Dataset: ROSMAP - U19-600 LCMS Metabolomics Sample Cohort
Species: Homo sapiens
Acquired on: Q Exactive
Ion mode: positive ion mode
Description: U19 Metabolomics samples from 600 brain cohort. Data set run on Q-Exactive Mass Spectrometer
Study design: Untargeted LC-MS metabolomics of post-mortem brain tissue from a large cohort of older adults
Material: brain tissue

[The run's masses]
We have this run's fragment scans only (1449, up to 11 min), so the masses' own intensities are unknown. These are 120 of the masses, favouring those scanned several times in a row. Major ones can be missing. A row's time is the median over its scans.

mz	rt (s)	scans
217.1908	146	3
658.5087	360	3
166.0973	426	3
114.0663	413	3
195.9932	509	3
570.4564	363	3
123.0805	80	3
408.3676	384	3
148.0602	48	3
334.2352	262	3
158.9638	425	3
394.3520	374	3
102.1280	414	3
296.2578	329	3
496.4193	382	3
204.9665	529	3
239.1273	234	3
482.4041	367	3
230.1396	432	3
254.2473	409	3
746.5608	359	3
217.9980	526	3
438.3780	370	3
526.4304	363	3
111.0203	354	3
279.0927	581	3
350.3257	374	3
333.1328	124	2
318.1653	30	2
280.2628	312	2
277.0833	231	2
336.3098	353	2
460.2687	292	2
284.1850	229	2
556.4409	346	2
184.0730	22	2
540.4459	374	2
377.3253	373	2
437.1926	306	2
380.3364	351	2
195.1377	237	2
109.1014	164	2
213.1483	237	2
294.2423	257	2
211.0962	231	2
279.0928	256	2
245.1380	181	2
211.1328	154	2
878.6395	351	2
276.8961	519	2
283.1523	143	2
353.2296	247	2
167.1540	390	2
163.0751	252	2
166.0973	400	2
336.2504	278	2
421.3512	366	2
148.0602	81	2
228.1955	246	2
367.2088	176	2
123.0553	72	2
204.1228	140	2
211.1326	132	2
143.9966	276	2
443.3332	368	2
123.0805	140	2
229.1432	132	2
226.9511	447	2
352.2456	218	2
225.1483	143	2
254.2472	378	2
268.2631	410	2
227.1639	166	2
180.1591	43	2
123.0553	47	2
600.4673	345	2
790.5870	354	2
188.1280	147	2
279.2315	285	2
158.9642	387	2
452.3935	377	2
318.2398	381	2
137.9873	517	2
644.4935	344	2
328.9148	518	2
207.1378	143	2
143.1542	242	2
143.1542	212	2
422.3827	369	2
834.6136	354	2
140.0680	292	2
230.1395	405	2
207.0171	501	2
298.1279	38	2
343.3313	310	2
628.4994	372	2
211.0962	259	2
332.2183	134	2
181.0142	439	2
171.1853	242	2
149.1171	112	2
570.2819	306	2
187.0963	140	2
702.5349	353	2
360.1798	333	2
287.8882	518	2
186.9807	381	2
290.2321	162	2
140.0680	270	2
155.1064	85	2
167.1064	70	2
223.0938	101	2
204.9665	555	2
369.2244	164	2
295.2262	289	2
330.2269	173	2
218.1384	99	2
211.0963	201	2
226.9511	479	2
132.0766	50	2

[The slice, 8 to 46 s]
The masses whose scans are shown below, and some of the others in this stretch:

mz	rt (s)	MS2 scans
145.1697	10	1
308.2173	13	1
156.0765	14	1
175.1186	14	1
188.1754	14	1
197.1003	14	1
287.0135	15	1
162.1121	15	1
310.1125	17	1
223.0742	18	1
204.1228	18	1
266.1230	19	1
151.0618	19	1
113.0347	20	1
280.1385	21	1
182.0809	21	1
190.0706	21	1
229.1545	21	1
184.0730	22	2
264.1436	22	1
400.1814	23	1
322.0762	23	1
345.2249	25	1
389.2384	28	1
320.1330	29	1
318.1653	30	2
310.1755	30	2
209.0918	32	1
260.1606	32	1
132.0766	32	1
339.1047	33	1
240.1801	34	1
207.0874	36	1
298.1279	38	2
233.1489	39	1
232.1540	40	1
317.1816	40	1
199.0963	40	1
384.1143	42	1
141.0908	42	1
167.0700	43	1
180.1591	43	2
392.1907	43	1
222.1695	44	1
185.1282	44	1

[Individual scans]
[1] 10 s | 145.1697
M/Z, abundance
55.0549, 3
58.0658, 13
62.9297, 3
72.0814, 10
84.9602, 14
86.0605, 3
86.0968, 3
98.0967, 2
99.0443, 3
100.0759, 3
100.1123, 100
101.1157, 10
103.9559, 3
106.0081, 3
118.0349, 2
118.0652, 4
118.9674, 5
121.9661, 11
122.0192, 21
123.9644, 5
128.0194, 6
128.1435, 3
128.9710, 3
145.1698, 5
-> Ion C8H21N2+, likely [M+H]+ of C8H20N2; structure open. Likely class: Organonitrogen compounds.
Peak assignments: m/z 58.0658 C3H8N+ (loss of C5H13N); m/z 72.0814 C4H10N+ (loss of C4H11N); m/z 100.1123 C6H14N+ (loss of C2H7N); m/z 145.1698 C8H21N2+ (precursor)

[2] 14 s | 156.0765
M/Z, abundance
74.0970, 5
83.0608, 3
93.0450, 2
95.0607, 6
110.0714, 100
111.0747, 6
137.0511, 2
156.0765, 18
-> Ion formula C6H10N3O2+; adduct and structure open. Likely class: Carboxylic acids and derivatives.
Peak assignments: m/z 95.0607 C5H7N2+ (loss of CH3NO2); m/z 110.0714 C5H8N3+ (loss of CH2O2); m/z 156.0765 C6H10N3O2+ (precursor)

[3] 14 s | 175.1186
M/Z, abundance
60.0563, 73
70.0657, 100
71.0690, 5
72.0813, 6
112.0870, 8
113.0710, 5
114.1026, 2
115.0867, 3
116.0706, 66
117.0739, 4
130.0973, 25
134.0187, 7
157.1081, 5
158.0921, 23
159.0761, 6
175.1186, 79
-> C6H14N4O2, seen as [M+H]+. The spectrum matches Arginine, N=C(N)NCCCC(N)C(=O)O (MSI level 2). Class: Organic acids and derivatives / Carboxylic acids and derivatives.
Peak assignments: m/z 70.0657 C4H8N+ (loss of C2H7N3O2); m/z 72.0813 C4H10N+ (loss of C2H5N3O2); m/z 112.0870 C5H10N3+ (loss of CH5NO2); m/z 113.0710 C5H9N2O+ (loss of CH6N2O); m/z 114.1026 C5H12N3+ (loss of CH3NO2); m/z 115.0867 C5H11N2O+ (loss of CH4N2O); m/z 116.0706 C5H10NO2+ from *CCCC(N)C(=O)O; m/z 130.0973 C5H12N3O+ (loss of CH3NO); m/z 157.1081 C6H13N4O+ (loss of H2O); m/z 158.0921 C6H12N3O2+ (loss of NH3); m/z 175.1186 C6H15N4O2+ (precursor)

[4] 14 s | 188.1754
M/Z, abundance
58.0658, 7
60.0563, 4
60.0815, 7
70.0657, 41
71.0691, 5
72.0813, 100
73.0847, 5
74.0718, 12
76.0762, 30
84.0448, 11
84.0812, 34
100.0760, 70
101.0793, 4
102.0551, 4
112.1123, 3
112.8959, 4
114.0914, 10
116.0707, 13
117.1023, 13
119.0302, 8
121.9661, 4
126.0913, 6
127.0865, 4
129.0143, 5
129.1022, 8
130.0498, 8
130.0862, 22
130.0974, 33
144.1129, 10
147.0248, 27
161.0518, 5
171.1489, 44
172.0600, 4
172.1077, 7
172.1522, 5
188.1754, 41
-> Formula C9H21N3O, ion [M+H]+. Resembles N1-Acetylspermidine (CC(=O)NCCCNCCCCN) but not peak for peak; possibly an isomer. Class: Carboximidic acids and derivatives.
Peak assignments: m/z 58.0658 C3H8N+ (loss of C6H14N2O); m/z 60.0815 C3H10N+ (loss of C6H12N2O); m/z 70.0657 C4H8N+ (loss of C5H14N2O); m/z 72.0813 C4H10N+ (loss of C5H12N2O); m/z 84.0448 C4H6NO+; m/z 84.0812 C5H10N+ (loss of C4H12N2O); m/z 100.0760 C5H10NO+ (loss of C4H12N2); m/z 112.1123 C7H14N+ (loss of C2H8N2O); m/z 114.0914 C6H12NO+ (loss of C3H10N2); m/z 117.1023 C5H13N2O+ (loss of C4H9N); m/z 129.1022 C6H13N2O+ (loss of C3H9N); m/z 171.1489 C9H19N2O+ (loss of NH3); m/z 188.1754 C9H22N3O+ (precursor)

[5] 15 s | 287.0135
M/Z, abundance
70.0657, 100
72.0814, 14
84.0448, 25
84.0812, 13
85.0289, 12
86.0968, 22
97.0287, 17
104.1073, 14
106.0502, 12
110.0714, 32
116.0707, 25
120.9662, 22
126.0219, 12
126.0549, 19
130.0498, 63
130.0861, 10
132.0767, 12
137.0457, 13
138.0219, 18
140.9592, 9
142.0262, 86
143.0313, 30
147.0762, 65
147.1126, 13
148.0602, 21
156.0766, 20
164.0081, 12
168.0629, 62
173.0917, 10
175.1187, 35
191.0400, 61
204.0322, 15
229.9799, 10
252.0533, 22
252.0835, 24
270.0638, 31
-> Fragments with one fitting formula: 86.0968 C5H12N+, 85.0289 C4H5O2+, 84.0812 C5H10N+, 84.0448 C4H6NO+, 72.0814 C4H10N+. Often a marker: 86.0968 (leucine or isoleucine immonium), 84.0448 (glutamate or glutamine fragment); isomers are possible.

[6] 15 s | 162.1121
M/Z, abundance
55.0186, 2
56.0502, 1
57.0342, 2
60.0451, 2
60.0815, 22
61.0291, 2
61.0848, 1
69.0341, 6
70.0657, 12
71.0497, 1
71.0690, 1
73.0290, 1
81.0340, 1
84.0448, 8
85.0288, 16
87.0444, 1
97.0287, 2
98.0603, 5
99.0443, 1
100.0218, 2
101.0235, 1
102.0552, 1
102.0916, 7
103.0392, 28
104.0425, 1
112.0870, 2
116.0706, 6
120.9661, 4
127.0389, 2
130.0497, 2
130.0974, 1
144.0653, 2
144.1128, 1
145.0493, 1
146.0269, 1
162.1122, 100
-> Ion formula C7H16NO3+; adduct and structure open.
Peak assignments: m/z 55.0186 C3H3O+; m/z 56.0502 C3H6N+ (loss of C4H10O3); m/z 57.0342 C3H5O+ (loss of C4H11NO2); m/z 60.0451 C2H6NO+ (loss of C5H10O2); m/z 60.0815 C3H10N+ (loss of C4H6O3); m/z 61.0291 C2H5O2+ (loss of C5H11NO); m/z 69.0341 C4H5O+; m/z 70.0657 C4H8N+ (loss of C3H8O3); m/z 73.0290 C3H5O2+ (loss of C4H11NO); m/z 84.0448 C4H6NO+; m/z 85.0288 C4H5O2+; m/z 98.0603 C5H8NO+; m/z 99.0443 C5H7O2+; m/z 102.0552 C4H8NO2+ (loss of C3H8O); m/z 102.0916 C5H12NO+ (loss of C2H4O2); m/z 103.0392 C4H7O3+ (loss of C3H9N); m/z 116.0706 C5H10NO2+ (loss of C2H6O); m/z 162.1122 C7H16NO3+ (precursor)

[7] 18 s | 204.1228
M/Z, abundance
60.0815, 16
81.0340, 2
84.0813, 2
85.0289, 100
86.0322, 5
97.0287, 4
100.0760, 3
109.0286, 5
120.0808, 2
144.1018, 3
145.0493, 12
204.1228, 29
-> Level 2: Acetylcarnitine | C9H18NO4 | [M]+ | C[N+](C)(C)CC(CC(=O)O)OC(C)=O Stereochemistry is not determined. Compound class: Lipids and lipid-like molecules > Fatty Acyls.
Peak assignments: m/z 60.0815 C3H10N+ protonated trimethylamine; m/z 85.0289 C4H5O2+ acylcarnitine marker; m/z 144.1018 C7H14NO2+ (loss of C2H4O2); m/z 145.0493 C6H9O4+ from *CC(CC(=O)O)OC(C)=O; m/z 204.1228 C9H18NO4+ (precursor)

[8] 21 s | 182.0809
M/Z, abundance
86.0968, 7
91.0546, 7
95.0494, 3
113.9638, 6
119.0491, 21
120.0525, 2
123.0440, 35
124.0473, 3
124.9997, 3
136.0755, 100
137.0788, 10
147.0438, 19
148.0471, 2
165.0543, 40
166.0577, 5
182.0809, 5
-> [M+H]+ of Tyrosine (C9H11NO3); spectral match. NC(Cc1ccc(O)cc1)C(=O)O. Class: Organic acids and derivatives / Carboxylic acids and derivatives.
Peak assignments: m/z 91.0546 C7H7+ (loss of C2H5NO3); m/z 95.0494 C6H7O+ (loss of C3H5NO2); m/z 119.0491 C8H7O+ (loss of CH5NO2); m/z 123.0440 C7H7O2+ (loss of C2H5NO); m/z 136.0755 C8H10NO+ (loss of CH2O2); m/z 147.0438 C9H7O2+ (loss of H2O + NH3); m/z 165.0543 C9H9O3+ (loss of NH3); m/z 182.0809 C9H12NO3+ (precursor)

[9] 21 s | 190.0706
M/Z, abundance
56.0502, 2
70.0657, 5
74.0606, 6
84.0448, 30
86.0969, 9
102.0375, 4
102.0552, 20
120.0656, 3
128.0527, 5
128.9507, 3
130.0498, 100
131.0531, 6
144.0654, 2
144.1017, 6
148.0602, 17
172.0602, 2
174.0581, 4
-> C7H11NO5, seen as [M+H]+. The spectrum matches N-acetyl-dl-glutamic acid, CC(=O)NC(CCC(=O)O)C(=O)O (MSI level 2). (Organic acids and derivatives / Carboxylic acids and derivatives).
Peak assignments: m/z 56.0502 C3H6N+ (loss of C4H6O5); m/z 70.0657 C4H8N+ (loss of C3H4O5); m/z 84.0448 C4H6NO+ (loss of C3H6O4); m/z 102.0552 C4H8NO2+ (loss of C3H4O3); m/z 130.0498 C5H8NO3+ from *CC(NC(C)=O)C(=O)O; m/z 144.0654 C6H10NO3+ (loss of CH2O2); m/z 148.0602 C5H10NO4+ (loss of C2H2O); m/z 172.0602 C7H10NO4+ (loss of H2O)

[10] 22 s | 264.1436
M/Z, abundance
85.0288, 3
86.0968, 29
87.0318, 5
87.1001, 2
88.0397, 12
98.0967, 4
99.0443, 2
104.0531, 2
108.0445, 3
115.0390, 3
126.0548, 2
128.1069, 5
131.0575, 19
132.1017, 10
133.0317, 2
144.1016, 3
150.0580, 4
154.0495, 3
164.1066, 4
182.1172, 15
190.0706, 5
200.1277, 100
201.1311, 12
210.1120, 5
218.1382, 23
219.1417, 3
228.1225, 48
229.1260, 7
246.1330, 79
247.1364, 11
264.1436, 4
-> Level 3: related to the [M+H]+ ion of a known compound, CC(C)CC(NC(C=O)C(O)C(O)C(O)CO)C(=O)O, with -CH2O (-30.0106 Da). (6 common, 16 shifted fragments) That gives C11H21NO6 ([M+H]+). Treat the relationship as a lead only.
Peak assignments: m/z 85.0288 C4H5O2+ (loss of C7H17NO4); m/z 86.0968 C5H12N+ (loss of C6H10O6); m/z 88.0397 C3H6NO2+ (loss of C8H16O4); m/z 98.0967 C6H12N+ (loss of C5H10O6); m/z 99.0443 C5H7O2+ (loss of C6H15NO4); m/z 126.0548 C6H8NO2+; m/z 128.1069 C7H14NO+ (loss of C4H8O5); m/z 132.1017 C6H14NO2+ (loss of C5H8O4); m/z 144.1016 C7H14NO2+ (loss of C4H8O4); m/z 164.1066 C10H14NO+; m/z 182.1172 C10H16NO2+; m/z 190.0706 C7H12NO5+ (loss of C4H10O); m/z 200.1277 C10H18NO3+ (loss of CH2O2 + H2O); m/z 210.1120 C11H16NO3+ (loss of 3 H2O); m/z 218.1382 C10H20NO4+ (loss of CH2O2); m/z 228.1225 C11H18NO4+ (loss of 2 H2O); m/z 246.1330 C11H20NO5+ (loss of H2O); m/z 264.1436 C11H22NO6+ (precursor)

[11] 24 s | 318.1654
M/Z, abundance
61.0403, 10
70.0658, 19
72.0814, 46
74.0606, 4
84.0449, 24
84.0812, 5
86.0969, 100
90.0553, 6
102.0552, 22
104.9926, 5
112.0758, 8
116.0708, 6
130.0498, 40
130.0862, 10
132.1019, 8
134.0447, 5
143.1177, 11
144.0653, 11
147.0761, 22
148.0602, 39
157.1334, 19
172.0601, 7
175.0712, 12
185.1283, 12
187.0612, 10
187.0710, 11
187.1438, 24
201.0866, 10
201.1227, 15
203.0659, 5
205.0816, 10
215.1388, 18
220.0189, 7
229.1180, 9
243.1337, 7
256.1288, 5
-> Ion C13H24N3O6+, likely [M+H]+ of C13H23N3O6; structure open.
Peak assignments: m/z 70.0658 C4H8N+; m/z 72.0814 C4H10N+; m/z 74.0606 C3H8NO+; m/z 84.0449 C4H6NO+; m/z 84.0812 C5H10N+; m/z 86.0969 C5H12N+; m/z 90.0553 C3H8NO2+; m/z 102.0552 C4H8NO2+; m/z 112.0758 C6H10NO+; m/z 116.0708 C5H10NO2+; m/z 130.0498 C5H8NO3+ (loss of C8H16N2O3); m/z 130.0862 C6H12NO2+ (loss of C7H12N2O4); m/z 132.1019 C6H14NO2+ (loss of C7H10N2O4); m/z 134.0447 C4H8NO4+ (loss of C9H16N2O2); m/z 143.1177 C7H15N2O+ (loss of C6H9NO5); m/z 144.0653 C6H10NO3+ (loss of C7H14N2O3); m/z 147.0761 C5H11N2O3+ (loss of C8H13NO3); m/z 148.0602 C5H10NO4+ (loss of C8H14N2O2); m/z 157.1334 C8H17N2O+ (loss of C5H7NO5); m/z 172.0601 C7H10NO4+ (loss of C6H14N2O2); m/z 175.0712 C6H11N2O4+ (loss of C7H13NO2); m/z 185.1283 C9H17N2O2+ (loss of C4H7NO4); m/z 187.0612 C8H11O5+ (loss of C5H13N3O); m/z 187.0710 C7H11N2O4+ (loss of C6H13NO2); m/z 187.1438 C9H19N2O2+ (loss of C4H5NO4); m/z 201.0866 C8H13N2O4+ (loss of C5H11NO2); m/z 201.1227 C9H17N2O3+ (loss of C4H7NO3); m/z 203.0659 C7H11N2O5+ (loss of C6H13NO); m/z 205.0816 C7H13N2O5+ (loss of C6H11NO); m/z 215.1388 C10H19N2O3+ (loss of C3H5NO3); m/z 229.1180 C10H17N2O4+ (loss of C3H7NO2); m/z 243.1337 C11H19N2O4+ (loss of C2H5NO2); m/z 256.1288 C11H18N3O4+ (loss of C2H6O2)
Candidates for C13H23N3O6 [M+H]+, with the chance of each: Val-Ala-Glu, CC(NC(=O)C(N)C(C)C)C(=O)NC(CCC(=O)O)C(=O)O (21%); other (79%)

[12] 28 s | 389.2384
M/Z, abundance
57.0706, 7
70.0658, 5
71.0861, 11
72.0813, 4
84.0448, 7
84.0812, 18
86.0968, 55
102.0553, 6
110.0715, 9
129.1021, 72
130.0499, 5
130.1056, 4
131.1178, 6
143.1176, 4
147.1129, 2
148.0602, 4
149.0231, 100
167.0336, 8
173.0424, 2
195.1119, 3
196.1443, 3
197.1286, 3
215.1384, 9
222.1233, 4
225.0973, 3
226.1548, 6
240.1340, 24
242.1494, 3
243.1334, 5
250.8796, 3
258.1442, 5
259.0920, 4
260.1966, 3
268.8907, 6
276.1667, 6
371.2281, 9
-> Tentatively Lys-Glu-Ile, CCC(C)C(NC(=O)C(CCC(=O)O)NC(=O)C(N)CCCCN)C(=O)O or a related isomer (C17H32N4O6, [M+H]+). A better scan would help confirm this.
Peak assignments: m/z 57.0706 C4H9+; m/z 70.0658 C4H8N+; m/z 71.0861 C5H11+; m/z 72.0813 C4H10N+; m/z 84.0448 C4H6NO+; m/z 84.0812 C5H10N+; m/z 86.0968 C5H12N+; m/z 102.0553 C4H8NO2+; m/z 110.0715 C5H8N3+; m/z 129.1021 C6H13N2O+; m/z 130.0499 C5H8NO3+; m/z 131.1178 C6H15N2O+; m/z 148.0602 C5H10NO4+; m/z 149.0231 C8H5O3+; m/z 167.0336 C8H7O4+; m/z 215.1384 C10H19N2O3+ (loss of C7H14N2O3); m/z 226.1548 C11H20N3O2+ (loss of C6H13NO4); m/z 240.1340 C11H18N3O3+ (loss of C6H15NO3); m/z 243.1334 C11H19N2O4+ (loss of C6H14N2O2); m/z 258.1442 C11H20N3O4+ (loss of C6H13NO2); m/z 259.0920 C10H15N2O6+ (loss of C7H18N2); m/z 371.2281 C17H31N4O5+ (loss of H2O)

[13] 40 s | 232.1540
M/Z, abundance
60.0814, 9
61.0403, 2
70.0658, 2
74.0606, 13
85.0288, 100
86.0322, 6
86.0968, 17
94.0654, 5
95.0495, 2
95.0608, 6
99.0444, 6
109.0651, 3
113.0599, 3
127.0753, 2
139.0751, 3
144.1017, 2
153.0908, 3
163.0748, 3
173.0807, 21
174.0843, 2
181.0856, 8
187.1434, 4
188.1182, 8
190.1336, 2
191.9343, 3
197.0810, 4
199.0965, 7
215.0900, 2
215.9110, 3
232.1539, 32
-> Fragments are those of a acylcarnitine. Mass fits CAR 4:0, C11H21NO4, as [M+H]+.
Peak assignments: m/z 60.0814 C3H10N+ (loss of C8H12O4); m/z 74.0606 C3H8NO+ (loss of C8H14O3); m/z 85.0288 C4H5O2+ (loss of C7H17NO2); m/z 86.0968 C5H12N+ (loss of C6H10O4); m/z 94.0654 C6H8N+; m/z 99.0444 C5H7O2+ (loss of C6H15NO2); m/z 173.0807 C8H13O4+ (loss of C3H9N); m/z 232.1539 C11H22NO4+ (precursor)

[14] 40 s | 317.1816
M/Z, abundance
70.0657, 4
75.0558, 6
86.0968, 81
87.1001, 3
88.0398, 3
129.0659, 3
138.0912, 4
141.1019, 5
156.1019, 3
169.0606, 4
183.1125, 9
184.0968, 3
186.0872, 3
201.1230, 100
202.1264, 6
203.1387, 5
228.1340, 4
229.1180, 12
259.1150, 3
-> Ion C13H25N4O5+, likely [M+H]+ of C13H24N4O5; structure open.
Peak assignments: m/z 75.0558 C2H7N2O+; m/z 86.0968 C5H12N+; m/z 141.1019 C7H13N2O+ (loss of C6H12N2O4); m/z 183.1125 C9H15N2O2+ (loss of C4H10N2O3); m/z 201.1230 C9H17N2O3+ (loss of C4H8N2O2); m/z 203.1387 C9H19N2O3+ (loss of C4H6N2O2); m/z 229.1180 C10H17N2O4+ (loss of C3H8N2O)

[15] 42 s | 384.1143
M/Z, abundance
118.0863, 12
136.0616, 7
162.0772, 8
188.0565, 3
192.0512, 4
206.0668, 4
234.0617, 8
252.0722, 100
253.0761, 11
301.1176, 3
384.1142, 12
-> Neutral formula C14H17N5O8 ([M+H]+); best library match S-N6-succinyladenosine, SMILES O=C(O)CC(Nc1ncnc2c1ncn2C1OC(CO)C(O)C1O)C(=O)O. No standard was run, so an isomer is possible. Class: Nucleosides, nucleotides, and analogues / Purine nucleosides.
Peak assignments: m/z 136.0616 C5H6N5+ protonated adenine; m/z 162.0772 C7H8N5+; m/z 188.0565 C8H6N5O+ (loss of C6H12O7); m/z 252.0722 C9H10N5O4+ from *n1cnc2c(NC(CC(=O)O)C(=O)O)ncnc21; m/z 384.1142 C14H18N5O8+ (precursor)

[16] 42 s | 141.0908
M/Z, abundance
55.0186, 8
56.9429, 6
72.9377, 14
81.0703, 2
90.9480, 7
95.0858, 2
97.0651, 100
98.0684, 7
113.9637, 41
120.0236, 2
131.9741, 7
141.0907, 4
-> Ion formula C8H13O2+; adduct and structure open.
Peak assignments: m/z 55.0186 C3H3O+ (loss of C5H10O); m/z 97.0651 C6H9O+ (loss of C2H4O); m/z 141.0907 C8H13O2+ (precursor)
Candidates for C8H12O2 [M+H]+, with the chance of each: ethenyl hex-2-enoate, C=COC(=O)C=CCCC (23%); 6-ethenoxyhex-1-en-3-one, C=COCCCC(=O)C=C (7%); CCCC=CC(=O)CC=O (in silico) (5%); 5-oxooct-6-enal, CC=CC(=O)CCCC=O (4%); ethenyl 4-methylpent-2-enoate, C=COC(=O)C=CC(C)C (4%); other (57%)

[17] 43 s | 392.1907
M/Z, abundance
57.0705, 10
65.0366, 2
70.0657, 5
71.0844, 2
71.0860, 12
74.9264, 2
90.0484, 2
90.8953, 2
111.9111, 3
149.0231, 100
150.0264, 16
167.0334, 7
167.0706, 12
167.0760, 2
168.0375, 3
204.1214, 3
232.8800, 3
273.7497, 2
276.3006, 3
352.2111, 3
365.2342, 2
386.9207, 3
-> Fragments with one fitting formula: 167.0706 C9H11O3+, 71.0860 C5H11+.

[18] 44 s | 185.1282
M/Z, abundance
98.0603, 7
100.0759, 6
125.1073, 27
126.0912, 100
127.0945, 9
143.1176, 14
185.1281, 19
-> Ion formula C9H17N2O2+; adduct and structure open.
Peak assignments: m/z 98.0603 C5H8NO+ (loss of C4H9NO); m/z 100.0759 C5H10NO+ (loss of C4H7NO); m/z 125.1073 C7H13N2+ (loss of C2H4O2); m/z 126.0912 C7H12NO+ (loss of C2H5NO); m/z 143.1176 C7H15N2O+ (loss of C2H2O); m/z 185.1281 C9H17N2O2+ (precursor)

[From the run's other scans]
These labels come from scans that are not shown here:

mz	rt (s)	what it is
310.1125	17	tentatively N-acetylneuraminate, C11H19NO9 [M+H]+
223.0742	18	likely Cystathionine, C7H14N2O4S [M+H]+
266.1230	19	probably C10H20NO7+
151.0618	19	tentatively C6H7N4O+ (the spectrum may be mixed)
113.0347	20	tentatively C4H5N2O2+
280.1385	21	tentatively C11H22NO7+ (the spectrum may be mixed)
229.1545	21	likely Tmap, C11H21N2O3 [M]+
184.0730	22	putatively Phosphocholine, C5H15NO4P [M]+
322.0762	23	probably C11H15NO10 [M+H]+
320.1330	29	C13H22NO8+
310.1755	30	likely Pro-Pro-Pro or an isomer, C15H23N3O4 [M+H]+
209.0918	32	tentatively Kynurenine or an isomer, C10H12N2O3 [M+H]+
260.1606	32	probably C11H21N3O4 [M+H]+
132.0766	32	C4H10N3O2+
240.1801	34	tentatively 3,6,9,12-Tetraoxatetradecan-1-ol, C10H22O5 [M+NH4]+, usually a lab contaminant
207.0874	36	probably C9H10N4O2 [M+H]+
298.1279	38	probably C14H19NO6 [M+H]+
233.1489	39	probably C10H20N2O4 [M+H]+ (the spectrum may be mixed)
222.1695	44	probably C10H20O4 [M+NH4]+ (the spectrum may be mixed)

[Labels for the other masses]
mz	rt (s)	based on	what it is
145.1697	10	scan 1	probably C8H20N2 [M+H]+
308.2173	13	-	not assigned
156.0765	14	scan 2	C6H10N3O2+
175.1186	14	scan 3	putatively Arginine, C6H14N4O2 [M+H]+
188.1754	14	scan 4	tentatively N1-Acetylspermidine or an isomer, C9H21N3O [M+H]+
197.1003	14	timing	probably [M+Na]+ of the molecule that gives 175.1186 (putatively Arginine)
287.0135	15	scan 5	not assigned
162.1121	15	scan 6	C7H16NO3+
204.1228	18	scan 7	putatively Acetylcarnitine, C9H18NO4 [M]+
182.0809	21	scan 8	putatively Tyrosine, C9H11NO3 [M+H]+
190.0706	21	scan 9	putatively N-acetyl-dl-glutamic acid, C7H11NO5 [M+H]+
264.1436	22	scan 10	probably C11H21NO6 [M+H]+
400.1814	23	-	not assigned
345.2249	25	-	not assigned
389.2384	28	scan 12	tentatively Lys-Glu-Ile or an isomer, C17H32N4O6 [M+H]+
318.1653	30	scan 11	probably C13H23N3O6 [M+H]+
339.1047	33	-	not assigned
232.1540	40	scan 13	CAR 4:0, C11H21NO4 [M+H]+
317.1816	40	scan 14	probably C13H24N4O5 [M+H]+
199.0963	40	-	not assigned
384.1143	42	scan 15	putatively S-N6-succinyladenosine, C14H17N5O8 [M+H]+
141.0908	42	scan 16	C8H13O2+
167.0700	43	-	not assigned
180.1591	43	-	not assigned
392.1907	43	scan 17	not assigned
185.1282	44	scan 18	C9H17N2O2+

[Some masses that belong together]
- At 14 s, 2 masses probably come from one molecule, putatively Arginine (C6H14N4O2): 175.1186 [M+H]+ and 197.1003 [M+Na]+.